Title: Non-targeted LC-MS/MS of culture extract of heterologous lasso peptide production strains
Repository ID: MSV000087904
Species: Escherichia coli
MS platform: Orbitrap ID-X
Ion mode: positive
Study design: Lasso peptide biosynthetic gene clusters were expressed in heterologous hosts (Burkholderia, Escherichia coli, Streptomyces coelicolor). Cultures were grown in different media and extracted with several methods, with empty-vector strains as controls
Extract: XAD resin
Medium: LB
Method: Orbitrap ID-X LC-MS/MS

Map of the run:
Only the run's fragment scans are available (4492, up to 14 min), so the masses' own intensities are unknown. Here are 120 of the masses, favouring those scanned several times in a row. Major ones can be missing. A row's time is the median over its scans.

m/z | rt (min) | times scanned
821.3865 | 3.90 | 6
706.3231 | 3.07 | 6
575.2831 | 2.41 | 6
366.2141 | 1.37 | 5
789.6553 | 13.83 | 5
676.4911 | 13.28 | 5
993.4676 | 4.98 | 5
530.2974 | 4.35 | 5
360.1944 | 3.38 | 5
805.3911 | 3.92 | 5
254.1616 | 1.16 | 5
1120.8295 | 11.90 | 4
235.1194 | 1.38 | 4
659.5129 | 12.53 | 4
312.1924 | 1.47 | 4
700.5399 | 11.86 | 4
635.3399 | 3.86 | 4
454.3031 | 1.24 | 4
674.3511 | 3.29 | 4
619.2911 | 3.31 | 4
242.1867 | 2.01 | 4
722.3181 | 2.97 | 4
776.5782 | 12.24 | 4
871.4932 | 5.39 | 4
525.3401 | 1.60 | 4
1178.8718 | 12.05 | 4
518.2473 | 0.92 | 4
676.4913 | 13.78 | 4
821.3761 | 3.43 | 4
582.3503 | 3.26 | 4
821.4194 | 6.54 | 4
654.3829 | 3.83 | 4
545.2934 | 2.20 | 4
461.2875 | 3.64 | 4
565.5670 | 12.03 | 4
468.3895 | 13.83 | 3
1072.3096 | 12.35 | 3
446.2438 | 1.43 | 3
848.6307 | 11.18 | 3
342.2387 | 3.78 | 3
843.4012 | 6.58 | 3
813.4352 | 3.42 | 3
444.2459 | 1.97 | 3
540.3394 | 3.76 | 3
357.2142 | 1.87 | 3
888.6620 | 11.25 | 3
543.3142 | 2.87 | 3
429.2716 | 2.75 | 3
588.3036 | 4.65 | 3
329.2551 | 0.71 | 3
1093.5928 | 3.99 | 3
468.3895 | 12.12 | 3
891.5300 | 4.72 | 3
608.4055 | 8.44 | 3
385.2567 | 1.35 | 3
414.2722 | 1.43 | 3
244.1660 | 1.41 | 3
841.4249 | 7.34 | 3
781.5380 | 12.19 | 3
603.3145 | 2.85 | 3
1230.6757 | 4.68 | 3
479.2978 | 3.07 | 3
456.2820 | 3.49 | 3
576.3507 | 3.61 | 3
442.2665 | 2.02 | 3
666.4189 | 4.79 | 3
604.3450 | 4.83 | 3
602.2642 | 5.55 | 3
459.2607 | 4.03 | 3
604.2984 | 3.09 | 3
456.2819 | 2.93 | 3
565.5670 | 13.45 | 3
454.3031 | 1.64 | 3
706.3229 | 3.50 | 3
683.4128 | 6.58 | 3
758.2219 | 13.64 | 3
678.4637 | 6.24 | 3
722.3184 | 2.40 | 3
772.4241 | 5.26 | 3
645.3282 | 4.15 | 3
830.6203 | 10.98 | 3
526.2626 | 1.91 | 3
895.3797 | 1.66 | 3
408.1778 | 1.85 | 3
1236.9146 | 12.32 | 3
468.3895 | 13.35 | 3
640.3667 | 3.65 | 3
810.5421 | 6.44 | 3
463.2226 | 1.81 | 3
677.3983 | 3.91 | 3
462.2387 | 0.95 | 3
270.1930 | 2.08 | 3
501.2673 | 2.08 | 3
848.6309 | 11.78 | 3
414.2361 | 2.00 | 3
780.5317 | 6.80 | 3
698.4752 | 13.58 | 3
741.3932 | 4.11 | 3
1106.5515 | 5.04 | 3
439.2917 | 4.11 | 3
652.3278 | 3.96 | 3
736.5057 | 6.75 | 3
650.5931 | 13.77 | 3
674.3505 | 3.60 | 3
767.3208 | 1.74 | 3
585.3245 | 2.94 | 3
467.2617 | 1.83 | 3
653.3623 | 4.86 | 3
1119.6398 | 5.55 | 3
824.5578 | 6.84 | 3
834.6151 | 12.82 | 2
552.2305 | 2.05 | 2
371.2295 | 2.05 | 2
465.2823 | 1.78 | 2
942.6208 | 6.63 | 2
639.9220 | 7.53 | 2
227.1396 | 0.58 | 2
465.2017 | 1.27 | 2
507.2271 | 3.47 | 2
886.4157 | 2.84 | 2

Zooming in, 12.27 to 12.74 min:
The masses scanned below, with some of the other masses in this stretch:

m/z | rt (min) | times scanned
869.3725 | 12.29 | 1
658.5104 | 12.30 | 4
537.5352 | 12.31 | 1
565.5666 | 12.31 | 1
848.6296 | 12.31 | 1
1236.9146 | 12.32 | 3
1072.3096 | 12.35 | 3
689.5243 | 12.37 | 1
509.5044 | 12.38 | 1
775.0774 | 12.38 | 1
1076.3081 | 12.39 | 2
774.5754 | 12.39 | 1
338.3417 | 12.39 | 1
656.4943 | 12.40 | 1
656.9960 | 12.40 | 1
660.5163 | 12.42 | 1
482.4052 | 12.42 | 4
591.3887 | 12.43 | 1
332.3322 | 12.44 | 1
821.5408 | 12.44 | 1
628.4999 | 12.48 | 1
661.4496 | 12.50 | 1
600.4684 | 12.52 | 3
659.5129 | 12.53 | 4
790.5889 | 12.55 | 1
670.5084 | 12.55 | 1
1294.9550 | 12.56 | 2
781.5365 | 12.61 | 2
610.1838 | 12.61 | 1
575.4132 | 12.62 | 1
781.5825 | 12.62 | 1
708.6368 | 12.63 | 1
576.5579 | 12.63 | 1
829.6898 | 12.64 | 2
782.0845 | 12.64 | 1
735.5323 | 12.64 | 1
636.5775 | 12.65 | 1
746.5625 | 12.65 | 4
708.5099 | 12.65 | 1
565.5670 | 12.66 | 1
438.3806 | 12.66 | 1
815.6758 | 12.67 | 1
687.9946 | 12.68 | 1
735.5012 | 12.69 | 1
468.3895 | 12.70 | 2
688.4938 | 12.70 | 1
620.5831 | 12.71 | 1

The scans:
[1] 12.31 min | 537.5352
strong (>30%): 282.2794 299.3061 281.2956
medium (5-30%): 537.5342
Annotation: [M+H]+ of C34H68N2O2; probably N-[2-(hexadecanoylamino)ethyl]hexadecanamide, CCCCCCCCCCCCCCCC(=O)NCCNC(=O)CCCCCCCCCCCCCCC or a near isomer.
Fragment ions:
  537.5342: precursor
  299.3061: C18H39N2O+
  282.2794: C18H36NO+
  281.2956: C18H37N2+

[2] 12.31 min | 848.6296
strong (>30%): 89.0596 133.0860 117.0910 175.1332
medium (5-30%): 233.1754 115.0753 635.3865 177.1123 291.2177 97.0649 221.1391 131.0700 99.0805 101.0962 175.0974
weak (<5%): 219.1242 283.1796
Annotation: Best ion formula, uncertain: C42H90NO15+.
Candidates for C42H86O15 [M+NH4]+, with the chance of each:
  CC(O)COC(C)COC(C)COC(C)COC(C)COC(C)COC(C)COC(C)COC(C)COC(C)COC(C)COC(C)COC(C)COC(C)CO (0.18)
  OCCCOCCCOCCCOCCCOCCCOCCCOCCCOCCCOCCCOCCCOCCCOCCCOCCCOCCCO (0.03)
  something else (0.79)
Fragment ions:
  635.3865: C28H59O15+
  291.2177: C15H31O5+
  233.1754: C12H25O4+
  221.1391: C10H21O5+
  177.1123: C8H17O4+
  175.1332: C9H19O3+
  175.0974: C8H15O4+
  133.0860: C6H13O3+
  131.0700: C6H11O3+
  117.0910: C6H13O2+
  115.0753: C6H11O2+
  101.0962: C6H13O+
  99.0805: C6H11O+
  97.0649: C6H9O+
  89.0596: C4H9O2+

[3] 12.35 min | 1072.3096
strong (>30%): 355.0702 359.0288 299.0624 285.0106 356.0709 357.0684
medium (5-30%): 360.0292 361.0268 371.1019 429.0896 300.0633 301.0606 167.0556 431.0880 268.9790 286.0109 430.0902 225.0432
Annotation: Likely siloxane background ion.

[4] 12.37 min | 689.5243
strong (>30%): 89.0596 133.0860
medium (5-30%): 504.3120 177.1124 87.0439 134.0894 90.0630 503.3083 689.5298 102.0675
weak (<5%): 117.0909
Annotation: Best ion formula, uncertain: C34H74NO12+. What was isolated is the M+1 isotope of that ion.

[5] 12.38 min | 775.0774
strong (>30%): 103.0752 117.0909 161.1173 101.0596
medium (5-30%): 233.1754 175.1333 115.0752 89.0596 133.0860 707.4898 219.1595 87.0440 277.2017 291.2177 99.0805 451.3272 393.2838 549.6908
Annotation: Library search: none. No confident formula. Small ions: 161.1173 C8H17O3+, 133.0860 C6H13O3+, 117.0909 C6H13O2+, 115.0752 C6H11O2+, 103.0752 C5H11O2+, 101.0596 C5H9O2+, 99.0805 C6H11O+, 89.0596 C4H9O2+, 87.0440 C4H7O2+. Often a marker: 133.0860 (polyethylene glycol unit), 89.0596 (polyethylene glycol unit); isomers are possible.

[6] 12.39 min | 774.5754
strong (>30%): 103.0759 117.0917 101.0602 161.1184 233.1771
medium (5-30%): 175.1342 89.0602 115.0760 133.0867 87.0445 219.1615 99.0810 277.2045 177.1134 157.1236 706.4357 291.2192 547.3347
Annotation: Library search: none. No confident formula. Small ions: 117.0917 C6H13O2+, 115.0760 C6H11O2+, 103.0759 C5H11O2+, 101.0602 C5H9O2+, 99.0810 C6H11O+, 89.0602 C4H9O2+, 87.0445 C4H7O2+. Often a marker: 89.0602 (polyethylene glycol unit); isomers are possible.

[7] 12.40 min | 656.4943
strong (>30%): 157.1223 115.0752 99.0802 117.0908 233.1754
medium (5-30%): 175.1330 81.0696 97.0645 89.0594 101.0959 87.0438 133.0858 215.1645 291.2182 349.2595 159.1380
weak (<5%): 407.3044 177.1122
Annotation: Likely formula C33H66O11 ([M+NH4]+, ion C33H70NO11+). Class: Organooxygen compounds.
Candidates for C33H66O11 [M+NH4]+, with the chance of each:
  C=CCOCC(C)OCC(C)OCC(C)OCC(C)OCC(C)OCC(C)OCC(C)OCC(C)OCC(C)OCC(C)O (in silico) (0.15)
  C=CCOC(C)COC(C)COC(C)COC(C)COC(C)COC(C)COC(C)COC(C)COC(C)COC(C)CO (in silico) (0.05)
  something else (0.80)
Fragment ions:
  349.2595: C18H37O6+
  233.1754: C12H25O4+
  215.1645: C12H23O3+
  177.1122: C8H17O4+
  175.1330: C9H19O3+
  159.1380: C9H19O2+
  157.1223: C9H17O2+
  133.0858: C6H13O3+
  117.0908: C6H13O2+
  115.0752: C6H11O2+
  101.0959: C6H13O+
  99.0802: C6H11O+
  97.0645: C6H9O+
  89.0594: C4H9O2+
  87.0438: C4H7O2+
  81.0696: C6H9+

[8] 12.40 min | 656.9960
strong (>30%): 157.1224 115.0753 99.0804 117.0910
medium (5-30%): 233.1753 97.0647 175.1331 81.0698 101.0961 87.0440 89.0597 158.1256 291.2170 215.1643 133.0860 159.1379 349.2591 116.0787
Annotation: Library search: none. No confident formula. Small ions: 159.1379 C9H19O2+, 157.1224 C9H17O2+, 133.0860 C6H13O3+, 117.0910 C6H13O2+, 115.0753 C6H11O2+, 101.0961 C6H13O+, 99.0804 C6H11O+, 97.0647 C6H9O+, 89.0597 C4H9O2+, 87.0440 C4H7O2+, 81.0698 C6H9+.

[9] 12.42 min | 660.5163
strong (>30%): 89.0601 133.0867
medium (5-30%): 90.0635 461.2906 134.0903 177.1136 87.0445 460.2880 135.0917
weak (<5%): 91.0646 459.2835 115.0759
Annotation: Best ion formula, uncertain: C33H72NO11+. What was isolated is the M+2 isotope of that ion.

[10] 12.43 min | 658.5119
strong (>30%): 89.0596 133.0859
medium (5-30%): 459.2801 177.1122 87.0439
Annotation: Likely formula C33H68O11 ([M+NH4]+, ion C33H72NO11+). Class: Organooxygen compounds.
Candidates for C33H68O11 [M+NH4]+, with the chance of each:
  C13-Alcohol-10-ethoxylate, CCCCCCCCCCCCCOCCOCCOCCOCCOCCOCCOCCOCCOCCOCCO (0.23)
  CCCCCCCCCCCC(C)OCCOCCOCCOCCOCCOCCOCCOCCOCCOCCO (0.20)
  CC(C)CCCCCCCCCCOCCOCCOCCOCCOCCOCCOCCOCCOCCOCCO (0.05)
  something else (0.52)
Fragment ions:
  459.2801: C20H43O11+ (C13H29N lost)
  177.1122: C8H17O4+
  133.0859: C6H13O3+
  89.0596: C4H9O2+
  87.0439: C4H7O2+

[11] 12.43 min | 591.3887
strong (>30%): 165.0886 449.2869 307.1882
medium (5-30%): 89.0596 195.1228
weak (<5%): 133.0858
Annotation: Best ion formula, uncertain: C29H60KO9+. This ion alone may not settle the call.

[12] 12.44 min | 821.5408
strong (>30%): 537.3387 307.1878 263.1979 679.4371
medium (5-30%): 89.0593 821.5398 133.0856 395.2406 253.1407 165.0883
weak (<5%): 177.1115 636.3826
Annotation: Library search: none. No confident formula. Small ions: 133.0856 C6H13O3+, 89.0593 C4H9O2+. Often a marker: 133.0856 (polyethylene glycol unit), 89.0593 (polyethylene glycol unit); isomers are possible.

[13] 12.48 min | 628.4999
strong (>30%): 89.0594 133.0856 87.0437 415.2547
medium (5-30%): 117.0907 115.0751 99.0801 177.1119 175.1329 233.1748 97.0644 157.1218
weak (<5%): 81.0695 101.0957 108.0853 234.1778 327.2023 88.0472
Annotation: [M+NH4]+ of C32H66O10; a weak lead is CCCCCCCCCCCCCCOCCOCCOCCOCCOCCOCCOCCOCCOCCO or something close to it.
Fragment ions:
  415.2547: C18H39O10+
  327.2023: C14H31O8+
  233.1748: C12H25O4+
  177.1119: C8H17O4+
  175.1329: C9H19O3+
  157.1218: C9H17O2+
  133.0856: C6H13O3+
  117.0907: C6H13O2+
  115.0751: C6H11O2+
  101.0957: C6H13O+
  99.0801: C6H11O+
  97.0644: C6H9O+
  89.0594: C4H9O2+
  87.0437: C4H7O2+
  81.0695: C6H9+

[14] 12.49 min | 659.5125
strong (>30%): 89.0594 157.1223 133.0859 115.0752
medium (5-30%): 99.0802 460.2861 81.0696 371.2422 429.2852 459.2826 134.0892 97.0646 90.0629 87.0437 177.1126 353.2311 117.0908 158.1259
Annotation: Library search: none. Ranked ion formulas (unconfirmed): C37H71O9+, score 0.17. Small ions: 157.1223 C9H17O2+, 133.0859 C6H13O3+, 117.0908 C6H13O2+, 115.0752 C6H11O2+, 99.0802 C6H11O+, 97.0646 C6H9O+, 89.0594 C4H9O2+, 87.0437 C4H7O2+, 81.0696 C6H9+. Often a marker: 133.0859 (polyethylene glycol unit), 89.0594 (polyethylene glycol unit); isomers are possible.

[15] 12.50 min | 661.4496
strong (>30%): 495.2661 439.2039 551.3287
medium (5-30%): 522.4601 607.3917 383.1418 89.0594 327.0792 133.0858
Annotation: Best ion formula, uncertain: C33H66NaO11+. This ion alone may not settle the call. Some main peaks are unassigned, so the spectrum may be mixed.

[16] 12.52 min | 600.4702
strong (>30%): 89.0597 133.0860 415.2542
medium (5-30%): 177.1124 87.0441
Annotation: [M+NH4]+ of C30H62O10; probably Polidocanol, CCCCCCCCCCCCOCCOCCOCCOCCOCCOCCOCCOCCOCCO or a near isomer.
Fragment ions:
  415.2542: C18H39O10+ (C12H27N lost)
  177.1124: C8H17O4+
  133.0860: C6H13O3+
  89.0597: C4H9O2+
  87.0441: C4H7O2+

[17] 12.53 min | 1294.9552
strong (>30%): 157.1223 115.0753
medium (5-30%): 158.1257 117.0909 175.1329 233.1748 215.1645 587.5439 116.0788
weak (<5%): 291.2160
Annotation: Best ion formula, uncertain: C66H136NO22+. This ion alone may not settle the call.
Fragment ions:
  291.2160: C15H31O5+
  233.1748: C12H25O4+
  215.1645: C12H23O3+
  175.1329: C9H19O3+
  157.1223: C9H17O2+
  117.0909: C6H13O2+
  115.0753: C6H11O2+

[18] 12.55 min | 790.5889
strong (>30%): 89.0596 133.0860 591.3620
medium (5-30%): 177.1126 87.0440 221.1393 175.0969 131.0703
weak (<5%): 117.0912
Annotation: Likely formula C39H80O14 ([M+NH4]+, ion C39H84NO14+).
Fragment ions:
  221.1393: C10H21O5+
  177.1126: C8H17O4+
  175.0969: C8H15O4+
  133.0860: C6H13O3+
  131.0703: C6H11O3+
  117.0912: C6H13O2+
  89.0596: C4H9O2+
  87.0440: C4H7O2+

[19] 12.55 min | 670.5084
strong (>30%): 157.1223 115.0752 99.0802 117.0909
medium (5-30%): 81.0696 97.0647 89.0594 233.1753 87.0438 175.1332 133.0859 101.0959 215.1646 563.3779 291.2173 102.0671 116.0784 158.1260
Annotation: Best ion formula, uncertain: C34H72NO11+. This ion alone may not settle the call.
Fragment ions:
  291.2173: C15H31O5+
  233.1753: C12H25O4+
  215.1646: C12H23O3+
  175.1332: C9H19O3+
  157.1223: C9H17O2+
  133.0859: C6H13O3+
  117.0909: C6H13O2+
  115.0752: C6H11O2+
  101.0959: C6H13O+
  99.0802: C6H11O+
  97.0647: C6H9O+
  89.0594: C4H9O2+
  87.0438: C4H7O2+
  81.0696: C6H9+

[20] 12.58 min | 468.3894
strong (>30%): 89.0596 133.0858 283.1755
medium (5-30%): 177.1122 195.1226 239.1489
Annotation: Likely formula C24H50O7 ([M+NH4]+, ion C24H54NO7+).
Candidates for C24H50O7 [M+NH4]+, with the chance of each:
  Hexaethylene glycol monododecyl ether, CCCCCCCCCCCCOCCOCCOCCOCCOCCOCCO (0.38)
  CCCCCCCCCCC(C)OCCOCCOCCOCCOCCOCCO (in silico) (0.05)
  something else (0.57)
Fragment ions:
  283.1755: C12H27O7+ (C12H27N lost)
  239.1489: C10H23O6+
  195.1226: C8H19O5+

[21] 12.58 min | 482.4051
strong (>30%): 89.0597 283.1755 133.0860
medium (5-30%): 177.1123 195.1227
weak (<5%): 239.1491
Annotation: Likely formula C25H52O7 ([M+NH4]+, ion C25H56NO7+).
Candidates for C25H52O7 [M+NH4]+, with the chance of each:
  CCCCCCCCCCCCCOCCOCCOCCOCCOCCOCCO (0.27)
  CCCCCCCCCCCC(C)OCCOCCOCCOCCOCCOCCO (in silico) (0.08)
  something else (0.65)
Fragment ions:
  283.1755: C12H27O7+ (C13H29N lost)
  239.1491: C10H23O6+
  195.1227: C8H19O5+

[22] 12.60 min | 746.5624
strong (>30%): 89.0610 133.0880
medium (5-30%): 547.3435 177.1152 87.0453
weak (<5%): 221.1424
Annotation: Best ion formula, uncertain: C37H80NO13+.

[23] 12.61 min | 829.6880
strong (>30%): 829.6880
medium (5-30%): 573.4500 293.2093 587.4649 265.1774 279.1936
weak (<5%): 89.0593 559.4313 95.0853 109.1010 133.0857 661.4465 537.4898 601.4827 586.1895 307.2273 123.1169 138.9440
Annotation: Best ion formula, uncertain: C50H94NaO7+.
Fragment ions:
  829.6880: precursor
  601.4827: C36H66NaO5+
  587.4649: C35H64NaO5+
  573.4500: C34H62NaO5+
  559.4313: C33H60NaO5+
  537.4898: C34H65O4+
  307.2273: C19H31O3+
  293.2093: C16H30NaO3+
  279.1936: C15H28NaO3+
  265.1774: C14H26NaO3+
  123.1169: C9H15+
  109.1010: C8H13+
  95.0853: C7H11+

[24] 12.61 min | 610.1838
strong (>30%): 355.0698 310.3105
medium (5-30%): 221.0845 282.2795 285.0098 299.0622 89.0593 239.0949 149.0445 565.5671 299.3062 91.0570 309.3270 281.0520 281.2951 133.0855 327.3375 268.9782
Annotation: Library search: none. No confident formula. Small ions: 149.0445 C5H9O5+, 89.0593 C4H9O2+. Often a marker: 89.0593 (polyethylene glycol unit); isomers are possible.

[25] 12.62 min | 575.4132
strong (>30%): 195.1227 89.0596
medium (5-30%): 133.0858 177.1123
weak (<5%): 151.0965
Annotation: Likely formula C29H60O9 ([M+Na]+, ion C29H60NaO9+). Class: Organooxygen compounds. This ion alone may not settle the call.
Fragment ions:
  195.1227: C8H19O5+
  177.1123: C8H17O4+
  151.0965: C6H15O4+
  133.0858: C6H13O3+
  89.0596: C4H9O2+

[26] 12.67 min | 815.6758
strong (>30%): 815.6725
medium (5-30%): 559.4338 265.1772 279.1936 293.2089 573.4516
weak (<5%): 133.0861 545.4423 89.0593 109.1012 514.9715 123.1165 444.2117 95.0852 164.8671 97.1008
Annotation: Best ion formula, uncertain: C49H92NaO7+.
Fragment ions:
  815.6725: precursor
  559.4338: C33H60NaO5+
  545.4423: C31H61O7+
  293.2089: C16H30NaO3+
  279.1936: C15H28NaO3+
  265.1772: C14H26NaO3+
  123.1165: C9H15+
  109.1012: C8H13+
  97.1008: C7H13+
  95.0852: C7H11+

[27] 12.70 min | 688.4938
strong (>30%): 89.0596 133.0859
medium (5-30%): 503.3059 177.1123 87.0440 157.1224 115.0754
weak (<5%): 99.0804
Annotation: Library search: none. No confident formula. Small ions: 157.1224 C9H17O2+, 133.0859 C6H13O3+, 115.0754 C6H11O2+, 89.0596 C4H9O2+, 87.0440 C4H7O2+. Often a marker: 133.0859 (polyethylene glycol unit), 89.0596 (polyethylene glycol unit); isomers are possible.

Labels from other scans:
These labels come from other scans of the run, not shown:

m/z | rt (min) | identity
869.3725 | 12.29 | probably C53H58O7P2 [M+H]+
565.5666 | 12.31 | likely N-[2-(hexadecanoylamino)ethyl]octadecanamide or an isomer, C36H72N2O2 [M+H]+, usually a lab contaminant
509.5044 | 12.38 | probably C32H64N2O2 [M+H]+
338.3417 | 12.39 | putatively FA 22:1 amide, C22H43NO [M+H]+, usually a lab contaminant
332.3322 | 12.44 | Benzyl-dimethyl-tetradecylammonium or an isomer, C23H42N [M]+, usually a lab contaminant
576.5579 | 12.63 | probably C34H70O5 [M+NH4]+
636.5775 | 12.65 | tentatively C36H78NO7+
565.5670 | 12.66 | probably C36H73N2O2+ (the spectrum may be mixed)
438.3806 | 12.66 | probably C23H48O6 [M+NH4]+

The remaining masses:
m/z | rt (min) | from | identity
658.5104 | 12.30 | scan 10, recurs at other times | probably C33H68O11 [M+NH4]+ (perhaps background, or a peak's tail)
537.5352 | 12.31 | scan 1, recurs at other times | likely N-[2-(hexadecanoylamino)ethyl]hexadecanamide or an isomer, C34H68N2O2 [M+H]+, usually a lab contaminant (perhaps background, or a peak's tail)
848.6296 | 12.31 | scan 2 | tentatively C42H90NO15+
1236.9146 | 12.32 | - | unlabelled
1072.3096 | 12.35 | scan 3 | probably a siloxane background ion
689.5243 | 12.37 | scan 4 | perhaps an isotope peak of C34H74NO12+
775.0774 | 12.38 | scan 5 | unlabelled
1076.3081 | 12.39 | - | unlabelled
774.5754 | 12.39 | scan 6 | unlabelled
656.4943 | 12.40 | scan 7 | probably C33H66O11 [M+NH4]+
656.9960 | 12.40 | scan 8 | unlabelled
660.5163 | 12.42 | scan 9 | perhaps an isotope peak of C33H72NO11+
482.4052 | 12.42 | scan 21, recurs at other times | probably C25H52O7 [M+NH4]+ (perhaps background, or a peak's tail)
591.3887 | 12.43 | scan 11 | tentatively C29H60KO9+
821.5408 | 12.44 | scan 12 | unlabelled
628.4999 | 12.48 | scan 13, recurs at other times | tentatively CCCCCCCCCCCCCCOCCOCCOCCOCCOCCOCCOCCOCCOCCO or an isomer, C32H66O10 [M+NH4]+, usually a lab contaminant (perhaps background, or a peak's tail)
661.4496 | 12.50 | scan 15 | tentatively C33H66NaO11+ (the spectrum may be mixed)
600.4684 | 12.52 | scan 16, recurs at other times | likely Polidocanol or an isomer, C30H62O10 [M+NH4]+, usually a lab contaminant (perhaps background, or a peak's tail)
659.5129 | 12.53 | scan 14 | unlabelled
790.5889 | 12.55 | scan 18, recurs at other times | probably C39H80O14 [M+NH4]+ (perhaps background, or a peak's tail)
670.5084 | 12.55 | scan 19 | tentatively C34H72NO11+
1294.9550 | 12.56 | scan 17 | tentatively C66H136NO22+
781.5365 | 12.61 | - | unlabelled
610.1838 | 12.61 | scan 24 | unlabelled
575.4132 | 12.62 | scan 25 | probably C29H60O9 [M+Na]+
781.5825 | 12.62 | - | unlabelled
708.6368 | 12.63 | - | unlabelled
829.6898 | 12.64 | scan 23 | tentatively C50H94NaO7+
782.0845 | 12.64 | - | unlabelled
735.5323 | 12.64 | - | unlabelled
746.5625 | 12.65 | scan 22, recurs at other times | tentatively C37H80NO13+ (perhaps background, or a peak's tail)
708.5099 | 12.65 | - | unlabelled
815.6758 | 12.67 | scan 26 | tentatively C49H92NaO7+
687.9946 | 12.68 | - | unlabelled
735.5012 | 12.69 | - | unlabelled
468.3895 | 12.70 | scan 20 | probably C24H50O7 [M+NH4]+
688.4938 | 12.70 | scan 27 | unlabelled
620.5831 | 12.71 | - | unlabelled